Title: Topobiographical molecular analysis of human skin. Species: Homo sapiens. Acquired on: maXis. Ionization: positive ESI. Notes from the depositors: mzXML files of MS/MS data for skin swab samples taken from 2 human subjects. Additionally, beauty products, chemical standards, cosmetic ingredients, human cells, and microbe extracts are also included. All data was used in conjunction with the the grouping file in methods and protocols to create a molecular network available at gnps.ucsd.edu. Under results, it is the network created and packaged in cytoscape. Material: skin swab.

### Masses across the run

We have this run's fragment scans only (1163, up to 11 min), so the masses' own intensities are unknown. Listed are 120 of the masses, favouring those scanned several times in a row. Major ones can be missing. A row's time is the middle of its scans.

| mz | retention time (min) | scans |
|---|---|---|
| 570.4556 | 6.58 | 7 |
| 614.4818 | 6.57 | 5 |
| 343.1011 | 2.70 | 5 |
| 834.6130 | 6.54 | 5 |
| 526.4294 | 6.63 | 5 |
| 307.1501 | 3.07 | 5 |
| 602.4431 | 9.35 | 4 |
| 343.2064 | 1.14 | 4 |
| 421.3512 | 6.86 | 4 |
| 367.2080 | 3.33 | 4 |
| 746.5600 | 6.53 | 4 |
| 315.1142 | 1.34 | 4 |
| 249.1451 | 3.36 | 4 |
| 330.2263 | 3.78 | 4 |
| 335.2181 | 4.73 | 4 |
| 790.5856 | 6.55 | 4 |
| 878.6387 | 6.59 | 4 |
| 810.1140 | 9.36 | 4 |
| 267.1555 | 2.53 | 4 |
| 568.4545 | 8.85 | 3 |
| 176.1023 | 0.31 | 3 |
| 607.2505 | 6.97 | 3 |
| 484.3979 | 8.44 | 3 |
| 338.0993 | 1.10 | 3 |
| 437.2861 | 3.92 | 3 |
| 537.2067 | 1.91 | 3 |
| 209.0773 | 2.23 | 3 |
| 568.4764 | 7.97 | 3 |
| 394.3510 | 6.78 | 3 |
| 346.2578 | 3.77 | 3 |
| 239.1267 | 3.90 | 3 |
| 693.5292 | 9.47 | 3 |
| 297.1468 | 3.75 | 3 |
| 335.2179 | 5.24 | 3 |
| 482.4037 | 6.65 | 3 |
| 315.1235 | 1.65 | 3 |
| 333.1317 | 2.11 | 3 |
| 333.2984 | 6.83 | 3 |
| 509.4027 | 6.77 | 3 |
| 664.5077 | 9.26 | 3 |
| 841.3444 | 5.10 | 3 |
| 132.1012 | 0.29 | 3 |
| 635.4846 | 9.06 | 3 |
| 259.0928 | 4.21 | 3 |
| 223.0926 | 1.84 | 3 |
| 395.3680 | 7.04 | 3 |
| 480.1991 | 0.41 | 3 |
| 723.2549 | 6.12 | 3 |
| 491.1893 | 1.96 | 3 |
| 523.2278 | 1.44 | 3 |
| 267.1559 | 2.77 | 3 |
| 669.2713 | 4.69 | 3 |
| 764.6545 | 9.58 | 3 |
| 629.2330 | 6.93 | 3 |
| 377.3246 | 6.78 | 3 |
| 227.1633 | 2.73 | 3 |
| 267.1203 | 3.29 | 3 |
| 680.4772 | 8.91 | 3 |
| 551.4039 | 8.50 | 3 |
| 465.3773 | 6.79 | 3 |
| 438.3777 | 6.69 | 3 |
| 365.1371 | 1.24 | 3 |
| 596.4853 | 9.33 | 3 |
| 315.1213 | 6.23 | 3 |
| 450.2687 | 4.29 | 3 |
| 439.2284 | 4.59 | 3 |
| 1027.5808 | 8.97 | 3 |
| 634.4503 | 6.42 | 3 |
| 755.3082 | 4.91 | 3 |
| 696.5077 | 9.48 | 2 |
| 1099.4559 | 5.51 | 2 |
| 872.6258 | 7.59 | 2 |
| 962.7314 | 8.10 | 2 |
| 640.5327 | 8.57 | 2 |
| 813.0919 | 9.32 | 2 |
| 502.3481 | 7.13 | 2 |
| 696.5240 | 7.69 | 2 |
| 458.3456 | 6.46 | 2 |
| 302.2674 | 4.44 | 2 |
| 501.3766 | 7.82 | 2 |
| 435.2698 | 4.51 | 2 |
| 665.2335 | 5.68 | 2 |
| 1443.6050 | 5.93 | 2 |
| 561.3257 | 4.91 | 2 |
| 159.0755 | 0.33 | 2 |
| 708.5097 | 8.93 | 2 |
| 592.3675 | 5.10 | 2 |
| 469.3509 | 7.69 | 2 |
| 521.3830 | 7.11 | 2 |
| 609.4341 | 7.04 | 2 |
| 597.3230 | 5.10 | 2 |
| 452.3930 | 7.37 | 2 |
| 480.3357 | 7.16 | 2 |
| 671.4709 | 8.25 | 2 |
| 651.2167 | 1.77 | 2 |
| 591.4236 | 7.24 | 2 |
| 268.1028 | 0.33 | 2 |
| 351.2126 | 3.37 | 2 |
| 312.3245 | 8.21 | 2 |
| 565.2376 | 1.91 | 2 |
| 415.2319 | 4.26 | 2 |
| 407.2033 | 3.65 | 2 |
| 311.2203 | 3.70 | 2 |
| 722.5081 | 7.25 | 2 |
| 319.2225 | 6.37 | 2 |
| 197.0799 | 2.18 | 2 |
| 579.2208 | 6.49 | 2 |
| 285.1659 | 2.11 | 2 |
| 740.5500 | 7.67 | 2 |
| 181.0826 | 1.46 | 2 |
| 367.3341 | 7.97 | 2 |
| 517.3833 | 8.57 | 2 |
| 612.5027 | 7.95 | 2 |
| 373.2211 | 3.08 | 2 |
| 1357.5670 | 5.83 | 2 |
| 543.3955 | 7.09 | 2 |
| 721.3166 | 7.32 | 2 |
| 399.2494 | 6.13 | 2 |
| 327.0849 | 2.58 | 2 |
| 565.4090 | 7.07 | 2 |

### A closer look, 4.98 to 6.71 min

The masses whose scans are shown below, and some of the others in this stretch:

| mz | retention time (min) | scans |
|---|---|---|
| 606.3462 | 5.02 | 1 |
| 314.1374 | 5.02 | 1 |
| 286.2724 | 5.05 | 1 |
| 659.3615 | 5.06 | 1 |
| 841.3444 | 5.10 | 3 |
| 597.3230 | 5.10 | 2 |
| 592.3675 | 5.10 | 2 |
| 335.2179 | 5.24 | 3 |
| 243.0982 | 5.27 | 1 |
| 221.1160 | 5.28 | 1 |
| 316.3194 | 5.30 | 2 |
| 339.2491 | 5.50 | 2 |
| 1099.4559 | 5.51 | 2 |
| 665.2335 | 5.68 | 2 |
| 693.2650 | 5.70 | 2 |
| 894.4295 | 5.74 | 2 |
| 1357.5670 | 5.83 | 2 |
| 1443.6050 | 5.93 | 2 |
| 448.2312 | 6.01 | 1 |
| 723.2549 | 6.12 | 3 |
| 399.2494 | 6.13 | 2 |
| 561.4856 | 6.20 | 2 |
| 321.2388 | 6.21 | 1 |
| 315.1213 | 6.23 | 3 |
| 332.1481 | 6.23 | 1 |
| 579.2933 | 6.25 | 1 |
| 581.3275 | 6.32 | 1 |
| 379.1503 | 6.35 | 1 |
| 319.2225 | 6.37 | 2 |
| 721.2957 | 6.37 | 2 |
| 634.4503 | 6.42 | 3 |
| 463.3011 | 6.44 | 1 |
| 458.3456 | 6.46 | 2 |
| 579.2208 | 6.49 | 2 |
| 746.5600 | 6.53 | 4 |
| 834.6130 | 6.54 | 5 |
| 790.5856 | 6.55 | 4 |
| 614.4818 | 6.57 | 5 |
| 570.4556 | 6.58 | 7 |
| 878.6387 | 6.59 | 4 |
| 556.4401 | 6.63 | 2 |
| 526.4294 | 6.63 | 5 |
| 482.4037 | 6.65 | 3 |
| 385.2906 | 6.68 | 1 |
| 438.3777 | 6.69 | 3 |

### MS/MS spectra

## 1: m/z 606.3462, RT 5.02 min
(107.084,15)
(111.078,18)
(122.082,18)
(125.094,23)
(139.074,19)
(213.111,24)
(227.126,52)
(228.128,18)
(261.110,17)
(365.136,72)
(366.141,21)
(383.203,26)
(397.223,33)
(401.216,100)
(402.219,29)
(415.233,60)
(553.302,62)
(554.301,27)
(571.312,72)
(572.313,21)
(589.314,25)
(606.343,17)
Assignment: Tentative composition C29H52NO12+.
Fragment ions: 107.084 C8H11+ | 125.094 C8H13O+ | 139.074 C8H11O2+ | 213.111 C11H17O4+ | 227.126 C12H19O4+ | 261.110 C15H17O4+ | 383.203 C20H31O7+ | 397.223 C21H33O7+ | 401.216 C20H33O8+ | 415.233 C21H35O8+ | 553.302 C29H45O10+ | 571.312 C29H47O11+ | 589.314 C29H49O12+ | 606.343 C29H52NO12+ precursor

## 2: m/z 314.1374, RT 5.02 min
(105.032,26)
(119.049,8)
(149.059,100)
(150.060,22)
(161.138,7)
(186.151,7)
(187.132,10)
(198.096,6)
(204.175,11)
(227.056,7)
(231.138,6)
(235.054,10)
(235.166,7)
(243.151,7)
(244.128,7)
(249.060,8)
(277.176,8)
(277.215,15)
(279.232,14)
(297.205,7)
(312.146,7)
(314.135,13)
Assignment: Tentative composition C18H20NO4+. This scan alone may not settle the call.
Fragment ions: 105.032 C7H5O+ | 119.049 C8H7O+ | 149.059 C9H9O2+ | 231.138 C15H19O2+ | 314.135 C18H20NO4+ precursor

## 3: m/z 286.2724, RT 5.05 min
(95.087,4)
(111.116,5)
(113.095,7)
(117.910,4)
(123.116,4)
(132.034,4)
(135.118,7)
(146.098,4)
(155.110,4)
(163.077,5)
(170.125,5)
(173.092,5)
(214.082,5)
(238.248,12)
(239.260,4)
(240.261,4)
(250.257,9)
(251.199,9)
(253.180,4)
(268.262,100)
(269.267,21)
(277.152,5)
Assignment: Ion C17H36NO2+, likely [M+H]+ of C17H35NO2; structure open.
Fragment ions: 111.116 C8H15+ | 113.095 C7H13O+ | 123.116 C9H15+ | 268.262 C17H34NO+

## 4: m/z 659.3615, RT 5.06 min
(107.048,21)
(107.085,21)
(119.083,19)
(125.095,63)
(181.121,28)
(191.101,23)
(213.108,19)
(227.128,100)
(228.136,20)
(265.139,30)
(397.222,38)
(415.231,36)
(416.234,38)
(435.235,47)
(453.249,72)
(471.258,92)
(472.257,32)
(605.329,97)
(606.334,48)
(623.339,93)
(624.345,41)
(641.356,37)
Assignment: Tentative composition C33H55O13+.
Fragment ions: 107.048 C7H7O+ | 107.085 C8H11+ | 119.083 C9H11+ | 125.095 C8H13O+ | 181.121 C11H17O2+ | 213.108 C11H17O4+ | 227.128 C12H19O4+ | 265.139 C15H21O4+ | 397.222 C21H33O7+ | 415.231 C21H35O8+ | 435.235 C24H35O7+ | 453.249 C24H37O8+ | 471.258 C24H39O9+ | 605.329 C33H49O10+ | 623.339 C33H51O11+ | 641.356 C33H53O12+

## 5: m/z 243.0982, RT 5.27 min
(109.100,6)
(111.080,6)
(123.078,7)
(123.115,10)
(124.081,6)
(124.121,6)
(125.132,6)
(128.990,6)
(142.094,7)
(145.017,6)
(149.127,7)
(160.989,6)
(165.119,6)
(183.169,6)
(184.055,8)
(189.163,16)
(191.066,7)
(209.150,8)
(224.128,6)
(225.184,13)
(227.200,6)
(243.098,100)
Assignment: Tentative composition C13H16NaO3+. This ion alone may not settle the call.

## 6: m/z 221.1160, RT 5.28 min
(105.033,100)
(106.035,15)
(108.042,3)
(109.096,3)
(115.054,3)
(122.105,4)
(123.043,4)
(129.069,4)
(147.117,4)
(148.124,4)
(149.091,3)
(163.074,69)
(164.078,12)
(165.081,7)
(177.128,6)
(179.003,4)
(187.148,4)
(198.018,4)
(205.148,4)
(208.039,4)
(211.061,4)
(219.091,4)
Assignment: Ion C13H17O3+, likely [M+H]+ of C13H16O3; structure open. Likely class: Benzene and substituted derivatives.
Fragment ions: 105.033 C7H5O+ | 147.117 C11H15+ | 163.074 C10H11O2+ | 177.128 C12H17O+

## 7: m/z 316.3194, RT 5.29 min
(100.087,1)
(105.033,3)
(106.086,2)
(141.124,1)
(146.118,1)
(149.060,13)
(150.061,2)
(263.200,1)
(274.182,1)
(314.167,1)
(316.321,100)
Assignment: Ion formula C19H42NO2+; adduct and structure open.

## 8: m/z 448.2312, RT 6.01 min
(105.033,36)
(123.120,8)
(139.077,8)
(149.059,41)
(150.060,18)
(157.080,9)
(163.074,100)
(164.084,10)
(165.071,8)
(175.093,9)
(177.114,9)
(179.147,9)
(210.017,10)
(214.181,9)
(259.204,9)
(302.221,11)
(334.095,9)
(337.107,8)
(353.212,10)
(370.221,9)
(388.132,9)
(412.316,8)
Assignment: Ion C24H34NO7+, likely [M+NH4]+ of C24H30O7; structure open. This scan alone may not settle the call.
Fragment ions: 105.033 C7H5O+ | 149.059 C9H9O2+ | 163.074 C10H11O2+ | 165.071 C13H9+ | 175.093 C8H15O4+ | 214.181 C12H24NO2+ | 259.204 C18H27O+ | 353.212 C23H29O3+

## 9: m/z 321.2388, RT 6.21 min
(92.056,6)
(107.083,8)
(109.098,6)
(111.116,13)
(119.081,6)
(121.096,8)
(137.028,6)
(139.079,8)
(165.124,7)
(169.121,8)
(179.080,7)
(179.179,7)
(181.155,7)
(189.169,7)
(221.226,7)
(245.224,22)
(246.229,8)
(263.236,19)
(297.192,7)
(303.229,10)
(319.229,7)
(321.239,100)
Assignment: Tentative composition C20H33O3+. This scan alone may not settle the call.

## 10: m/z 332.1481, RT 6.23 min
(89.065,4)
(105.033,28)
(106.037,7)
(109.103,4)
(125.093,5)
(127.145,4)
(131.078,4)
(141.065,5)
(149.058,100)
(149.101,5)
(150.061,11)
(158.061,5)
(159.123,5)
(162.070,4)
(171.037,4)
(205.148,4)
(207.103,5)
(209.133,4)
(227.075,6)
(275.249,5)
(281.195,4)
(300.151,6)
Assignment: [M+NH4]+ of C18H18O5; a weak lead is Diethylene glycol dibenzoate, O=C(OCCOCCOC(=O)c1ccccc1)c1ccccc1 or something close to it.
Candidates for C18H18O5 [M+NH4]+, with the chance of each: Diethylene glycol dibenzoate, O=C(OCCOCCOC(=O)c1ccccc1)c1ccccc1: 0.27 | something else: 0.73
Fragment ions: 105.033 C7H5O+ | 149.058 C9H9O2+ | 158.061 C10H8NO+ | 209.133 C16H17+

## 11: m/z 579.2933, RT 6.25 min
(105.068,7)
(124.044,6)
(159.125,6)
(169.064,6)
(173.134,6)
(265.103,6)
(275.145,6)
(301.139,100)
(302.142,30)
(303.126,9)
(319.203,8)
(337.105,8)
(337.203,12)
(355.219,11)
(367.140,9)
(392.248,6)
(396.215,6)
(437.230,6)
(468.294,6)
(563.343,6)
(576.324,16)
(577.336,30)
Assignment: Tentative composition C32H44NaO8+. This scan alone may not settle the call.
Fragment ions: 169.064 C12H9O+ | 337.203 C19H29O5+ | 355.219 C21H32NaO3+ | 367.140 C18H23O8+

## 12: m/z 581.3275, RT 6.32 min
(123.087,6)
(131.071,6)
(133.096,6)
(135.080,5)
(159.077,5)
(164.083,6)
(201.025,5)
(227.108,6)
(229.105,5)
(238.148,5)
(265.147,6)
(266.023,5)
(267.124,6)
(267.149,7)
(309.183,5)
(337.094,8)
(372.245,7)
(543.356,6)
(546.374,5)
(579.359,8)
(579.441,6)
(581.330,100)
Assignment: Tentative composition C29H50NaO10+. Likely class: Glycerolipids. This ion alone may not settle the call.
Fragment ions: 131.071 C6H11O3+ | 135.080 C9H11O+ | 159.077 C9H12NaO+ | 267.124 C14H19O5+ | 581.330 C29H50NaO10+ precursor

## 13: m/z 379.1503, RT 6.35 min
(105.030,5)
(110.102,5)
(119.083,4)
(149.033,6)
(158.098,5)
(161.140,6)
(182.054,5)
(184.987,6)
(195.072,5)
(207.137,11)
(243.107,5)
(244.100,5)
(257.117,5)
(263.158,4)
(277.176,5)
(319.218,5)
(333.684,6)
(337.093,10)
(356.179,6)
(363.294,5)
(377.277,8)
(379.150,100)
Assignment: Ion formula C21H24NaO5+; adduct and structure open. This ion alone may not settle the call.

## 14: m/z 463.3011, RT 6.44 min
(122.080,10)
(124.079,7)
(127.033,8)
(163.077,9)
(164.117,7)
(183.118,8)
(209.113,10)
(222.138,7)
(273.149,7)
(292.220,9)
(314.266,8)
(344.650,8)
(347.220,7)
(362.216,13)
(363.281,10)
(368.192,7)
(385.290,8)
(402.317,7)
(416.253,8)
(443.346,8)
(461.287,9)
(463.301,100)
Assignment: Ion formula C25H44NaO6+; adduct and structure open. This ion alone may not settle the call.

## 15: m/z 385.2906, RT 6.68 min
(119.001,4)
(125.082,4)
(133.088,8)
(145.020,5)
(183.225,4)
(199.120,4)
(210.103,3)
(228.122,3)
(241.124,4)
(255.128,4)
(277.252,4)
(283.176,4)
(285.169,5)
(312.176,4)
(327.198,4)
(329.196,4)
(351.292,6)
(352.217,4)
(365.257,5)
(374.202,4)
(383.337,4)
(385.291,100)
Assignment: Tentative composition C20H42NaO5+. This ion alone may not settle the call.

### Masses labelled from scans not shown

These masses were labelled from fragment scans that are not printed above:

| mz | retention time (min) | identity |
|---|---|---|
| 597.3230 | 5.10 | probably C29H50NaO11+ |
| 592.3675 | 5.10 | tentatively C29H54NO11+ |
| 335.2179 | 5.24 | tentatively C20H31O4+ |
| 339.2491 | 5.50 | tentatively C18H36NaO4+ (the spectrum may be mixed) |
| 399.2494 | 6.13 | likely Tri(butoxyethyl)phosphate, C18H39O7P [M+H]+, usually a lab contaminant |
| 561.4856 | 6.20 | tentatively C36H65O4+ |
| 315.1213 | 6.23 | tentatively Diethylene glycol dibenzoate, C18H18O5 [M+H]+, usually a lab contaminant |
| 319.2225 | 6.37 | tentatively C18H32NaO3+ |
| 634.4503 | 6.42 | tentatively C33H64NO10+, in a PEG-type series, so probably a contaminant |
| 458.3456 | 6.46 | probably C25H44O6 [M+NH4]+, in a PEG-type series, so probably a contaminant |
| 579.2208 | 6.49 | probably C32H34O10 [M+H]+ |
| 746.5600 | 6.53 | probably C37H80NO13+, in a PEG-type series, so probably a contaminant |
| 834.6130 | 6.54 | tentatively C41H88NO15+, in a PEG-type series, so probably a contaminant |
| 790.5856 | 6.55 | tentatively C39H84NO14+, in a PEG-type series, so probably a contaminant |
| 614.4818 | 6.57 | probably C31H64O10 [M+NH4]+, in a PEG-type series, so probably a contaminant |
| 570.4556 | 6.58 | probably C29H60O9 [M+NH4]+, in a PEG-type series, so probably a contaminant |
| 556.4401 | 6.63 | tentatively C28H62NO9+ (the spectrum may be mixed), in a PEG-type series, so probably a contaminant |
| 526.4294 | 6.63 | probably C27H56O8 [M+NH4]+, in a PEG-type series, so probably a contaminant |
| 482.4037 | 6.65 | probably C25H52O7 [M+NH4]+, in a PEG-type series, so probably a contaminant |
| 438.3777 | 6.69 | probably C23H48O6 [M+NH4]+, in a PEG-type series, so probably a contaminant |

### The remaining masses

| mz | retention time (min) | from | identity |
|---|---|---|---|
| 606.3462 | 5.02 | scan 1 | tentatively C29H52NO12+ |
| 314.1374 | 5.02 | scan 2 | tentatively C18H20NO4+ |
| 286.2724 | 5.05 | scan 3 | probably C17H35NO2 [M+H]+ |
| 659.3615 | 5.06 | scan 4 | tentatively C33H55O13+ |
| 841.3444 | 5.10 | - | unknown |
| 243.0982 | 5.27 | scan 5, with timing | probably [M+Na]+ of the molecule that gives 221.1160 (C13H16O3) |
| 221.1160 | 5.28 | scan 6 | probably C13H16O3 [M+H]+ |
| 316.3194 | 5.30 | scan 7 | probably C19H42NO2+ |
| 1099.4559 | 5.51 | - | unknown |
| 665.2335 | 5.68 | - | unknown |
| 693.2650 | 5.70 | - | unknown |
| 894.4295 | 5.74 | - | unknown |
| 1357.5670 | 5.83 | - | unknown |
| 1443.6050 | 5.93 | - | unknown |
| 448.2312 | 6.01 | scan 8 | probably C24H30O7 [M+NH4]+ |
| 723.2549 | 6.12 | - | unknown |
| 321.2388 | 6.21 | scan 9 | tentatively C20H33O3+ |
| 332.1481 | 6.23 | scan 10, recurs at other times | tentatively Diethylene glycol dibenzoate or an isomer, C18H18O5 [M+NH4]+, usually a lab contaminant (perhaps background, or a peak's tail) |
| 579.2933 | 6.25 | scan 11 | tentatively C32H44NaO8+ |
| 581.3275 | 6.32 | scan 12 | tentatively C29H50NaO10+ |
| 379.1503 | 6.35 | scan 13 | probably C21H24NaO5+ |
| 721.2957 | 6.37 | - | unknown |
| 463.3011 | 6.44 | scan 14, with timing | probably [M+Na]+ of the molecule that gives 458.3456 (C25H44O6), in a PEG-type series, so probably a contaminant |
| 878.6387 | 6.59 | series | likely a PEG-type polymer or detergent, in a series 44.026 Da apart in neutral mass |
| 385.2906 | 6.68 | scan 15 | tentatively C20H42NaO5+ |

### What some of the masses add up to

- At 5.28 min, 2 masses probably come from one molecule, C13H16O3: 221.1160 [M+H]+ and 243.0982 [M+Na]+.
- At 6.46 min, 2 masses probably come from one molecule, C25H44O6, in a PEG-type series, so probably a contaminant: 458.3456 [M+NH4]+ and 463.3011 [M+Na]+.